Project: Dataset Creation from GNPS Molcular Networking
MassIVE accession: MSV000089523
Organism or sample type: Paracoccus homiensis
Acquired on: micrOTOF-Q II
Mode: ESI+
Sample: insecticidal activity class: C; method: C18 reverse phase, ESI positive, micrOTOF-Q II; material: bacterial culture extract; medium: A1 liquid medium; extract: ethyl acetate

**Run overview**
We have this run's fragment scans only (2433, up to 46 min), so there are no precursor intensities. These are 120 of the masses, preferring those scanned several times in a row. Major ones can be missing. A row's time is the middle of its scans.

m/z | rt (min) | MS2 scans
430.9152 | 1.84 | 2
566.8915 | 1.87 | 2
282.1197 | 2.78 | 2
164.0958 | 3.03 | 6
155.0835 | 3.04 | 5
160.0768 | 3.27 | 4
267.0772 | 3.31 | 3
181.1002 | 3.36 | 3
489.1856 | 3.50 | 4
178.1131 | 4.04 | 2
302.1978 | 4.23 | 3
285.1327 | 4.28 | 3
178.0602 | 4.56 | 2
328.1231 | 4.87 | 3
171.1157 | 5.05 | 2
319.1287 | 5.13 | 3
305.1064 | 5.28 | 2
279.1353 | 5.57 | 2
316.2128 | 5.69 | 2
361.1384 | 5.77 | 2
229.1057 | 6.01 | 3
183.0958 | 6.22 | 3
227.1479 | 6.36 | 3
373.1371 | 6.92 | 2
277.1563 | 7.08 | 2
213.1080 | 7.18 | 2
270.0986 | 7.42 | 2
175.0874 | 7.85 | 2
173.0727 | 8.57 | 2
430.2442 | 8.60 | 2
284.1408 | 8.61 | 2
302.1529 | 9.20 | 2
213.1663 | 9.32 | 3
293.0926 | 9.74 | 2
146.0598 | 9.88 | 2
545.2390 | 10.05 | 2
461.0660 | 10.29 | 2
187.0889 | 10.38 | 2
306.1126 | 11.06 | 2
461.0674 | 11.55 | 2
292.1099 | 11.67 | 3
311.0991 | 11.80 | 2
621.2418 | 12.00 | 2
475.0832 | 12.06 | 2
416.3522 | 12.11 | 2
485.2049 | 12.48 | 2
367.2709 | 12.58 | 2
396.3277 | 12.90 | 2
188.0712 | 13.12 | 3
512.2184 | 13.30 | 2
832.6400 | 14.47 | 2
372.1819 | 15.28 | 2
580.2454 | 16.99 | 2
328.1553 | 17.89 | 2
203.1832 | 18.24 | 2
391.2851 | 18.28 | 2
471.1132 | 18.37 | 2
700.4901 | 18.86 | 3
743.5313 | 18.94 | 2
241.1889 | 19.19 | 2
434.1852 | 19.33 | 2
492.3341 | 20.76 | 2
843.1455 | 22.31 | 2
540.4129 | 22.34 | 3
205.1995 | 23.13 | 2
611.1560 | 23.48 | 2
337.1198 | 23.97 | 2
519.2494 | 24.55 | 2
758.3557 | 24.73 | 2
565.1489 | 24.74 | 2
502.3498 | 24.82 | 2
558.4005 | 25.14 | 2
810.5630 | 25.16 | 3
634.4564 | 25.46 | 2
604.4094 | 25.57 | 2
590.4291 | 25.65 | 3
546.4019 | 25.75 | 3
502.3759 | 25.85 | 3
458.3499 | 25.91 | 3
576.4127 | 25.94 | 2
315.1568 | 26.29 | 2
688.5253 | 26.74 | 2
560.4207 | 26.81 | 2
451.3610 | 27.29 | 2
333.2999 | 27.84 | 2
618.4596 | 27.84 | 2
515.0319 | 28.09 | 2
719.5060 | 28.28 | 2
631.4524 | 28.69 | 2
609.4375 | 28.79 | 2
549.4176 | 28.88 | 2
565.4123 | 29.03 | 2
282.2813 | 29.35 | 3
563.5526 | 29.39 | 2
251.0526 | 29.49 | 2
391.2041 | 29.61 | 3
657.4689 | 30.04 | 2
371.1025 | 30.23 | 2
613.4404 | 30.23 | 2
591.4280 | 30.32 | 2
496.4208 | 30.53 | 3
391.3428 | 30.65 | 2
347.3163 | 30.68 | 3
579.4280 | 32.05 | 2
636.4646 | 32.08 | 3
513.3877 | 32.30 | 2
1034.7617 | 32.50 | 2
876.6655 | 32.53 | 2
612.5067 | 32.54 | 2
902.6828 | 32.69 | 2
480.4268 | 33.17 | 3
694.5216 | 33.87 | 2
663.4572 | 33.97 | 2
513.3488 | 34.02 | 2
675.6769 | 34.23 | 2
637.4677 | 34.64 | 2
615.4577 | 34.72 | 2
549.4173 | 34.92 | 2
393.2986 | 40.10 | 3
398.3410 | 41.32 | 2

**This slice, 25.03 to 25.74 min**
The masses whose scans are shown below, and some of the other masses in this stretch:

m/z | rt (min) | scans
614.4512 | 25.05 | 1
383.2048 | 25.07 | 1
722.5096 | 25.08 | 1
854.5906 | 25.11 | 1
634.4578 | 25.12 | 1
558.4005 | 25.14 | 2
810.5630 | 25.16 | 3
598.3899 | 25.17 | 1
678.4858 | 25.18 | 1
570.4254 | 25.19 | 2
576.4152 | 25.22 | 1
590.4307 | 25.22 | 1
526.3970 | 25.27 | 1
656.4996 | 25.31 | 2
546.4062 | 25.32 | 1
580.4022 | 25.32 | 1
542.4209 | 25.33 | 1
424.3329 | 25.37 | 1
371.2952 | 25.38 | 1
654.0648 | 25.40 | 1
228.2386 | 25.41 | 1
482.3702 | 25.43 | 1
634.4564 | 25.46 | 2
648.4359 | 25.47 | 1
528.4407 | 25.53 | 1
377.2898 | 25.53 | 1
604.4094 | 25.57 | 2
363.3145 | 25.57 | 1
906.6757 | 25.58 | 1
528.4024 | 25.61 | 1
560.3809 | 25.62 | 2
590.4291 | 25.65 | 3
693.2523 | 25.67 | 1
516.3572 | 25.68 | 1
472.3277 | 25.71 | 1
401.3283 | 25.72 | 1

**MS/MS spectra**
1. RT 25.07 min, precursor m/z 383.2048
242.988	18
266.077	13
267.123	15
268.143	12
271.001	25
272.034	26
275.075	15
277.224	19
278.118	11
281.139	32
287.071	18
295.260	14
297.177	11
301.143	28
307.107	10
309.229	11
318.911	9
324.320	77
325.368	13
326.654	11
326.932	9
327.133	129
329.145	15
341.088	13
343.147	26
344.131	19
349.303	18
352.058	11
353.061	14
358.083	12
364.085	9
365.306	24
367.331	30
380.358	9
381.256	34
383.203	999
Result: Best ion formula, uncertain: C18H32NaO7+.

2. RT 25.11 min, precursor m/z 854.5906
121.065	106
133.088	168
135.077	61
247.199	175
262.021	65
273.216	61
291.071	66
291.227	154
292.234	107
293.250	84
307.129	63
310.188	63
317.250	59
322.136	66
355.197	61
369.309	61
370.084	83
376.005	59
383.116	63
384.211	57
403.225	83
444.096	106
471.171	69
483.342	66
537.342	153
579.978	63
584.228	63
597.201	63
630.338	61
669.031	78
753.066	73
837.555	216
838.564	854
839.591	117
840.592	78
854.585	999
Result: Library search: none. Formula: undetermined. Losses from the precursor: NH3 to 837.555. Low-mass fragments fit 121.065 C8H9O+.

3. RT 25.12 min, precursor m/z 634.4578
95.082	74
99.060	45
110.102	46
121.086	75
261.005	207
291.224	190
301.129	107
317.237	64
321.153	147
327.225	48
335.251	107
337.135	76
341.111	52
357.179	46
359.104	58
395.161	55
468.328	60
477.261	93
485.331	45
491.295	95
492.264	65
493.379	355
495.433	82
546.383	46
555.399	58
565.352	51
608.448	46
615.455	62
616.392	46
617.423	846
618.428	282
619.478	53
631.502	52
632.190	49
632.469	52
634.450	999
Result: Tentatively Nonoxynol-9, CCCCCCCCCc1ccc(OCCOCCOCCOCCOCCOCCOCCOCCOCCO)cc1 or a related isomer (C33H60O10, [M+NH4]+). A better scan would help confirm this.
Possible structures for C33H60O10 [M+NH4]+ (probability):
- Nonoxynol-9, CCCCCCCCCc1ccc(OCCOCCOCCOCCOCCOCCOCCOCCOCCO)cc1 0.33
- CCC(C)CCC(CC)c1ccc(OCCOCCOCCOCCOCCOCCOCCOCCOCCO)cc1 0.05
- CCC(C)CC(C)(CC)c1ccc(OCCOCCOCCOCCOCCOCCOCCOCCOCCO)cc1 0.05
- something else 0.57
Peak formulas, by exact mass:
- m/z 634.450 C33H64NO10+ (precursor)
- m/z 617.423 C33H61O10+ loss of NH3
- m/z 485.331 C23H49O10+
- m/z 321.153 C14H25O8+
- m/z 301.129 C17H19NO4+•

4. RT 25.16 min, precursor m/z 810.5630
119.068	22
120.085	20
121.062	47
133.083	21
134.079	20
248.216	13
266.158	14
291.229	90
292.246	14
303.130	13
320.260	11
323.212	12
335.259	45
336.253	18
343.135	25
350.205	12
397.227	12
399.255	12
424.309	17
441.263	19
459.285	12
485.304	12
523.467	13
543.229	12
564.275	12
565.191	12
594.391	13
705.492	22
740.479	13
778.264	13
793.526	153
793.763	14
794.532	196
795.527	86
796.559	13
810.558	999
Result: Best ion formula, uncertain: C41H80NO14+. A better scan would help confirm this.
Peak formulas, by exact mass:
- m/z 810.558 C41H80NO14+ (precursor)
- m/z 793.526 C41H77O14+ loss of NH3
- m/z 740.479 C36H70NO14+ loss of C5H10
- m/z 523.467 C33H63O4+
- m/z 441.263 C27H37O5+
- m/z 399.255 C18H39O9+
- m/z 343.135 C16H23O8+
- m/z 336.253 C20H34NO3+
- m/z 292.246 C15H34NO4+
- m/z 291.229 C19H31O2+
- m/z 266.158 C11H24NO6+

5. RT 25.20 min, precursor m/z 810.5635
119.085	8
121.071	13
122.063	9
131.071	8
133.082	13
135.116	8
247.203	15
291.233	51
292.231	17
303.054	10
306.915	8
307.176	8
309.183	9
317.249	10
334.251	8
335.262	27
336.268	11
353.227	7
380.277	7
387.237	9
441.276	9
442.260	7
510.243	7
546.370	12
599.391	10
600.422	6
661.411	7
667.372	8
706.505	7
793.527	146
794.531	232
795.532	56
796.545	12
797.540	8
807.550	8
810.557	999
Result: Best ion formula, uncertain: C41H80NO14+.
Peak formulas, by exact mass:
- m/z 810.557 C41H80NO14+ (precursor)
- m/z 793.527 C41H77O14+ loss of NH3
- m/z 303.054 C8H15O12+
- m/z 247.203 C17H27O+

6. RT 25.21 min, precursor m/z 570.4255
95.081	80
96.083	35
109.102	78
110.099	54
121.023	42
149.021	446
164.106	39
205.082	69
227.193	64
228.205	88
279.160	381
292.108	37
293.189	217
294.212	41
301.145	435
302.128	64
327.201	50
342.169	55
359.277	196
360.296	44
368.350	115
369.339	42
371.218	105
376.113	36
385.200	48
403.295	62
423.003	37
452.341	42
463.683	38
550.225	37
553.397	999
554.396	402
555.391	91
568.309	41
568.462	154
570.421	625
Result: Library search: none. Formula candidates: C34H56N3O4+, score 0.35. Losses from the precursor: NH3 to 553.397.

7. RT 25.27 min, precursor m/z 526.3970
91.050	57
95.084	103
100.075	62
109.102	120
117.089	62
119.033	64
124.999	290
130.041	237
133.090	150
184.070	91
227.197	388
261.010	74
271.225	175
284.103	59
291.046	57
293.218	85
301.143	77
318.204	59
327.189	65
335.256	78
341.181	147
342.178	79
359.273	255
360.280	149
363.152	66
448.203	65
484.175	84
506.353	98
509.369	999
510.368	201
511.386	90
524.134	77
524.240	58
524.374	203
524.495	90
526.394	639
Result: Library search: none. Formula candidates: C30H53N3NaO3+, score 0.20. Losses from the precursor: NH3 to 509.369.

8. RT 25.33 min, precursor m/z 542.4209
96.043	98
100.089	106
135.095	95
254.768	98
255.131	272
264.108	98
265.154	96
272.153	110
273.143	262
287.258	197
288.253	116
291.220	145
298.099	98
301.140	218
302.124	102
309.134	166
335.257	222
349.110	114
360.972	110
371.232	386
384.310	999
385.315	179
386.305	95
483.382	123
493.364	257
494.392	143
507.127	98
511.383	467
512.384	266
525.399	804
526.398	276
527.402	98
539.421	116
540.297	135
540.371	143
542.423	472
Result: Best ion formula, uncertain: C34H56NO4+.

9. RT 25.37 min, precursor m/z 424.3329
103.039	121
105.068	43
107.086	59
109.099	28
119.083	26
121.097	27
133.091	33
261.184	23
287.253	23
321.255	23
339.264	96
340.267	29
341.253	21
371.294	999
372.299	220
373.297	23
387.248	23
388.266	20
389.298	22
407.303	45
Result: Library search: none. Formula: undetermined. Low-mass fragments fit 107.086 C8H11+, 103.039 C4H7O3+.

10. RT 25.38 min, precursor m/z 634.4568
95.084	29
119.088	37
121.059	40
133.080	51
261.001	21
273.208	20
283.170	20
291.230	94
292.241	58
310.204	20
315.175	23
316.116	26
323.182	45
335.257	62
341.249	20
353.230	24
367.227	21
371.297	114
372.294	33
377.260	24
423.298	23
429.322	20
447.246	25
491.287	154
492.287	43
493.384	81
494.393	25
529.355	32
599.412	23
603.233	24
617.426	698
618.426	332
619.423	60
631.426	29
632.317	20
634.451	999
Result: Likely Nonoxynol-9, CCCCCCCCCc1ccc(OCCOCCOCCOCCOCCOCCOCCOCCOCCO)cc1 or a close isomer (C33H60O10, [M+NH4]+).
Possible structures for C33H60O10 [M+NH4]+ (probability):
- Nonoxynol-9, CCCCCCCCCc1ccc(OCCOCCOCCOCCOCCOCCOCCOCCOCCO)cc1 0.49
- CCC(C)CCC(CC)c1ccc(OCCOCCOCCOCCOCCOCCOCCOCCOCCO)cc1 0.08
- CCC(C)CC(C)(CC)c1ccc(OCCOCCOCCOCCOCCOCCOCCOCCOCCO)cc1 0.07
- CCCCCCC(C)(C)c1ccc(OCCOCCOCCOCCOCCOCCOCCOCCOCCO)cc1 0.03
- something else 0.33
Peak formulas, by exact mass:
- m/z 634.451 C33H64NO10+ (precursor)
- m/z 617.426 C33H61O10+ loss of NH3
- m/z 493.384 C30H53O5+
- m/z 335.257 C21H35O3+
- m/z 323.182 C18H27O5+
- m/z 291.230 C19H31O2+

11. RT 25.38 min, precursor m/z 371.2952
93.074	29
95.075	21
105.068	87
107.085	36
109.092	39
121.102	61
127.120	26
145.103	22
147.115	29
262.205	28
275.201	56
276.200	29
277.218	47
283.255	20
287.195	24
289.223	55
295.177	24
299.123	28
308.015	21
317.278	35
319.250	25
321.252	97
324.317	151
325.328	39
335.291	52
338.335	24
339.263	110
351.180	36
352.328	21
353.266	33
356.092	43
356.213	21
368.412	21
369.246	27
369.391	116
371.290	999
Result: Best ion formula, uncertain: C25H39O2+.

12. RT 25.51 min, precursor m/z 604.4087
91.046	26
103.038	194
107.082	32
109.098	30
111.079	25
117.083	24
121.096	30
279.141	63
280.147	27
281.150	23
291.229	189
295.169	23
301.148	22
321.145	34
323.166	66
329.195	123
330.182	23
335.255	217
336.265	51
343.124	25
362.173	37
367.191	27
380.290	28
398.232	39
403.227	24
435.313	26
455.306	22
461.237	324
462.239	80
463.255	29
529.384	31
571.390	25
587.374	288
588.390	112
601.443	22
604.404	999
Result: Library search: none. Formula: undetermined. Low-mass fragments fit 121.096 C4H13N2O2+, 103.038 C4H7O3+.

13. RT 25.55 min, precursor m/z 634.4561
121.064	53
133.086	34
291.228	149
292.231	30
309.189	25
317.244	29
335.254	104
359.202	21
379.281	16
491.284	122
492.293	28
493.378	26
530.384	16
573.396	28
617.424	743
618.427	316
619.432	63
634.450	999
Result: Tentatively Nonoxynol-9, CCCCCCCCCc1ccc(OCCOCCOCCOCCOCCOCCOCCOCCOCCO)cc1 (C33H60O10, [M+NH4]+).
Possible structures for C33H60O10 [M+NH4]+ (probability):
- Nonoxynol-9, CCCCCCCCCc1ccc(OCCOCCOCCOCCOCCOCCOCCOCCOCCO)cc1 0.53
- CCC(C)CCC(CC)c1ccc(OCCOCCOCCOCCOCCOCCOCCOCCOCCO)cc1 0.08
- CCC(C)CC(C)(CC)c1ccc(OCCOCCOCCOCCOCCOCCOCCOCCOCCO)cc1 0.07
- CCCCCCC(C)(C)c1ccc(OCCOCCOCCOCCOCCOCCOCCOCCOCCO)cc1 0.03
- something else 0.29
Peak formulas, by exact mass:
- m/z 634.450 C33H64NO10+ (precursor)
- m/z 617.424 C33H61O10+ loss of NH3
- m/z 491.284 C24H43O10+
- m/z 133.086 C6H13O3+
- m/z 121.064 C8H9O+

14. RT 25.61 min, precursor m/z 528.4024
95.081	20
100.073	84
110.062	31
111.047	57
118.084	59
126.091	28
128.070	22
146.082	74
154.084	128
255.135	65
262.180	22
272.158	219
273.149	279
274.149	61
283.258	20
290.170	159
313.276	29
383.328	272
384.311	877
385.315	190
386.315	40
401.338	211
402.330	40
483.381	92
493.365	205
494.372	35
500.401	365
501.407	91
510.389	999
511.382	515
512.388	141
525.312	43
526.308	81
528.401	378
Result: Ion C28H54N3O6+, likely [M+H]+ of C28H53N3O6; structure open.
Peak formulas, by exact mass:
- m/z 528.401 C28H54N3O6+ (precursor)
- m/z 510.389 C28H52N3O5+ loss of H2O
- m/z 500.401 C27H54N3O5+ loss of CO
- m/z 402.330 C21H44N3O4+
- m/z 290.170 C12H24N3O5+
- m/z 273.149 C17H21O3+
- m/z 272.158 C12H22N3O4+

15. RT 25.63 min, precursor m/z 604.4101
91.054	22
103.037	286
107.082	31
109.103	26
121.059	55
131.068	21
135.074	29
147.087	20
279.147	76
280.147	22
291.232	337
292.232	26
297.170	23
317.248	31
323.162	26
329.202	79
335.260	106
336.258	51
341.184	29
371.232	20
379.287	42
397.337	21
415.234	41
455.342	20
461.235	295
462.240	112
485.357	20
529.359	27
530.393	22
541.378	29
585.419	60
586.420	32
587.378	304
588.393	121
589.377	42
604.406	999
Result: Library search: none. Formula: undetermined. Losses from the precursor: NH3 to 587.378. Low-mass fragments fit 91.054 C7H7+.

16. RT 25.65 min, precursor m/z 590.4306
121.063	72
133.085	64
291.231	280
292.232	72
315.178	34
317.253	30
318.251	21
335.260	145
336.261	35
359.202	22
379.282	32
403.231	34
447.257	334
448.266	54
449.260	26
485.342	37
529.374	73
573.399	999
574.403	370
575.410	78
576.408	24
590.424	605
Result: Best ion formula, uncertain: C31H60NO9+.
Possible structures for C31H56O9 [M+NH4]+ (probability):
- CCCCCCCCCc1ccc(OCCOCCOCCOCCOCCOCCOCCOCCO)cc1 0.13
- CCCCCCC(C)(C)c1ccc(OCCOCCOCCOCCOCCOCCOCCOCCO)cc1 0.07
- something else 0.80
Peak formulas, by exact mass:
- m/z 590.424 C31H60NO9+ (precursor)
- m/z 573.399 C31H57O9+ loss of NH3
- m/z 529.374 C29H53O8+ loss of C2H7NO
- m/z 447.257 C22H39O9+
- m/z 291.231 C19H31O2+
- m/z 121.063 C8H9O+

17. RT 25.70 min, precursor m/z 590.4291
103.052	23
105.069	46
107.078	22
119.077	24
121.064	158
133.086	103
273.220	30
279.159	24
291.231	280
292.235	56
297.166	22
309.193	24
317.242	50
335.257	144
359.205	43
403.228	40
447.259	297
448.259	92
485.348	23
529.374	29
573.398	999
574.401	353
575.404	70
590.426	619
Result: Best ion formula, uncertain: C31H60NO9+.
Possible structures for C31H56O9 [M+NH4]+ (probability):
- CCCCCCCCCc1ccc(OCCOCCOCCOCCOCCOCCOCCOCCO)cc1 0.13
- CCCCCCC(C)(C)c1ccc(OCCOCCOCCOCCOCCOCCOCCOCCO)cc1 0.07
- something else 0.80
Peak formulas, by exact mass:
- m/z 590.426 C31H60NO9+ (precursor)
- m/z 573.398 C31H57O9+ loss of NH3
- m/z 447.259 C22H39O9+
- m/z 359.205 C18H31O7+
- m/z 291.231 C19H31O2+
- m/z 121.064 C8H9O+
- m/z 105.069 C8H9+

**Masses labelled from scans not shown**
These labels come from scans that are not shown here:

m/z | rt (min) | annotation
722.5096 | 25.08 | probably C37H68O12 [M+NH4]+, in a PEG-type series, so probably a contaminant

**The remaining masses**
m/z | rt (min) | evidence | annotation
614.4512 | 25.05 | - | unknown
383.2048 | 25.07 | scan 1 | tentatively C18H32NaO7+
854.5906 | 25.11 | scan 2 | unknown
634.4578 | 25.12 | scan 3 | tentatively Nonoxynol-9 or an isomer, C33H60O10 [M+NH4]+, usually a lab contaminant
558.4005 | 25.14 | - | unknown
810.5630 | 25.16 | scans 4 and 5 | tentatively C41H80NO14+
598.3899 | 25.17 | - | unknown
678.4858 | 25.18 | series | likely an ethoxylated polymer, in a series with steps of C2H4O
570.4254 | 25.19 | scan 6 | unknown
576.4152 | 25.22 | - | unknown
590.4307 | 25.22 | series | likely an ethoxylated polymer, in a series with steps of C2H4O
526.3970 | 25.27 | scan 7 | unknown
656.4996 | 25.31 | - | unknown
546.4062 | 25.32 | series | likely an ethoxylated polymer, in a series with steps of C2H4O
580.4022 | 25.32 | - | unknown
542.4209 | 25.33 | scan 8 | tentatively C34H56NO4+
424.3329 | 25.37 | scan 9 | unknown
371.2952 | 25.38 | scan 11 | tentatively C25H39O2+
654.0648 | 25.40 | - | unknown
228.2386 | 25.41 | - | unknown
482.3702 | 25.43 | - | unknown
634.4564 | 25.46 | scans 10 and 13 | likely Nonoxynol-9 or an isomer, C33H60O10 [M+NH4]+, usually a lab contaminant
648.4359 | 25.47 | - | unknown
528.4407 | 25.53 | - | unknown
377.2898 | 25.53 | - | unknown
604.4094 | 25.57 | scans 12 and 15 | unknown
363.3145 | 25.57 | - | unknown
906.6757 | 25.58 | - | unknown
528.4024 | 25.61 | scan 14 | probably C28H53N3O6 [M+H]+
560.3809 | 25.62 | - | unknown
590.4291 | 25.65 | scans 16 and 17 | tentatively C31H60NO9+, in a PEG-type series, so probably a contaminant
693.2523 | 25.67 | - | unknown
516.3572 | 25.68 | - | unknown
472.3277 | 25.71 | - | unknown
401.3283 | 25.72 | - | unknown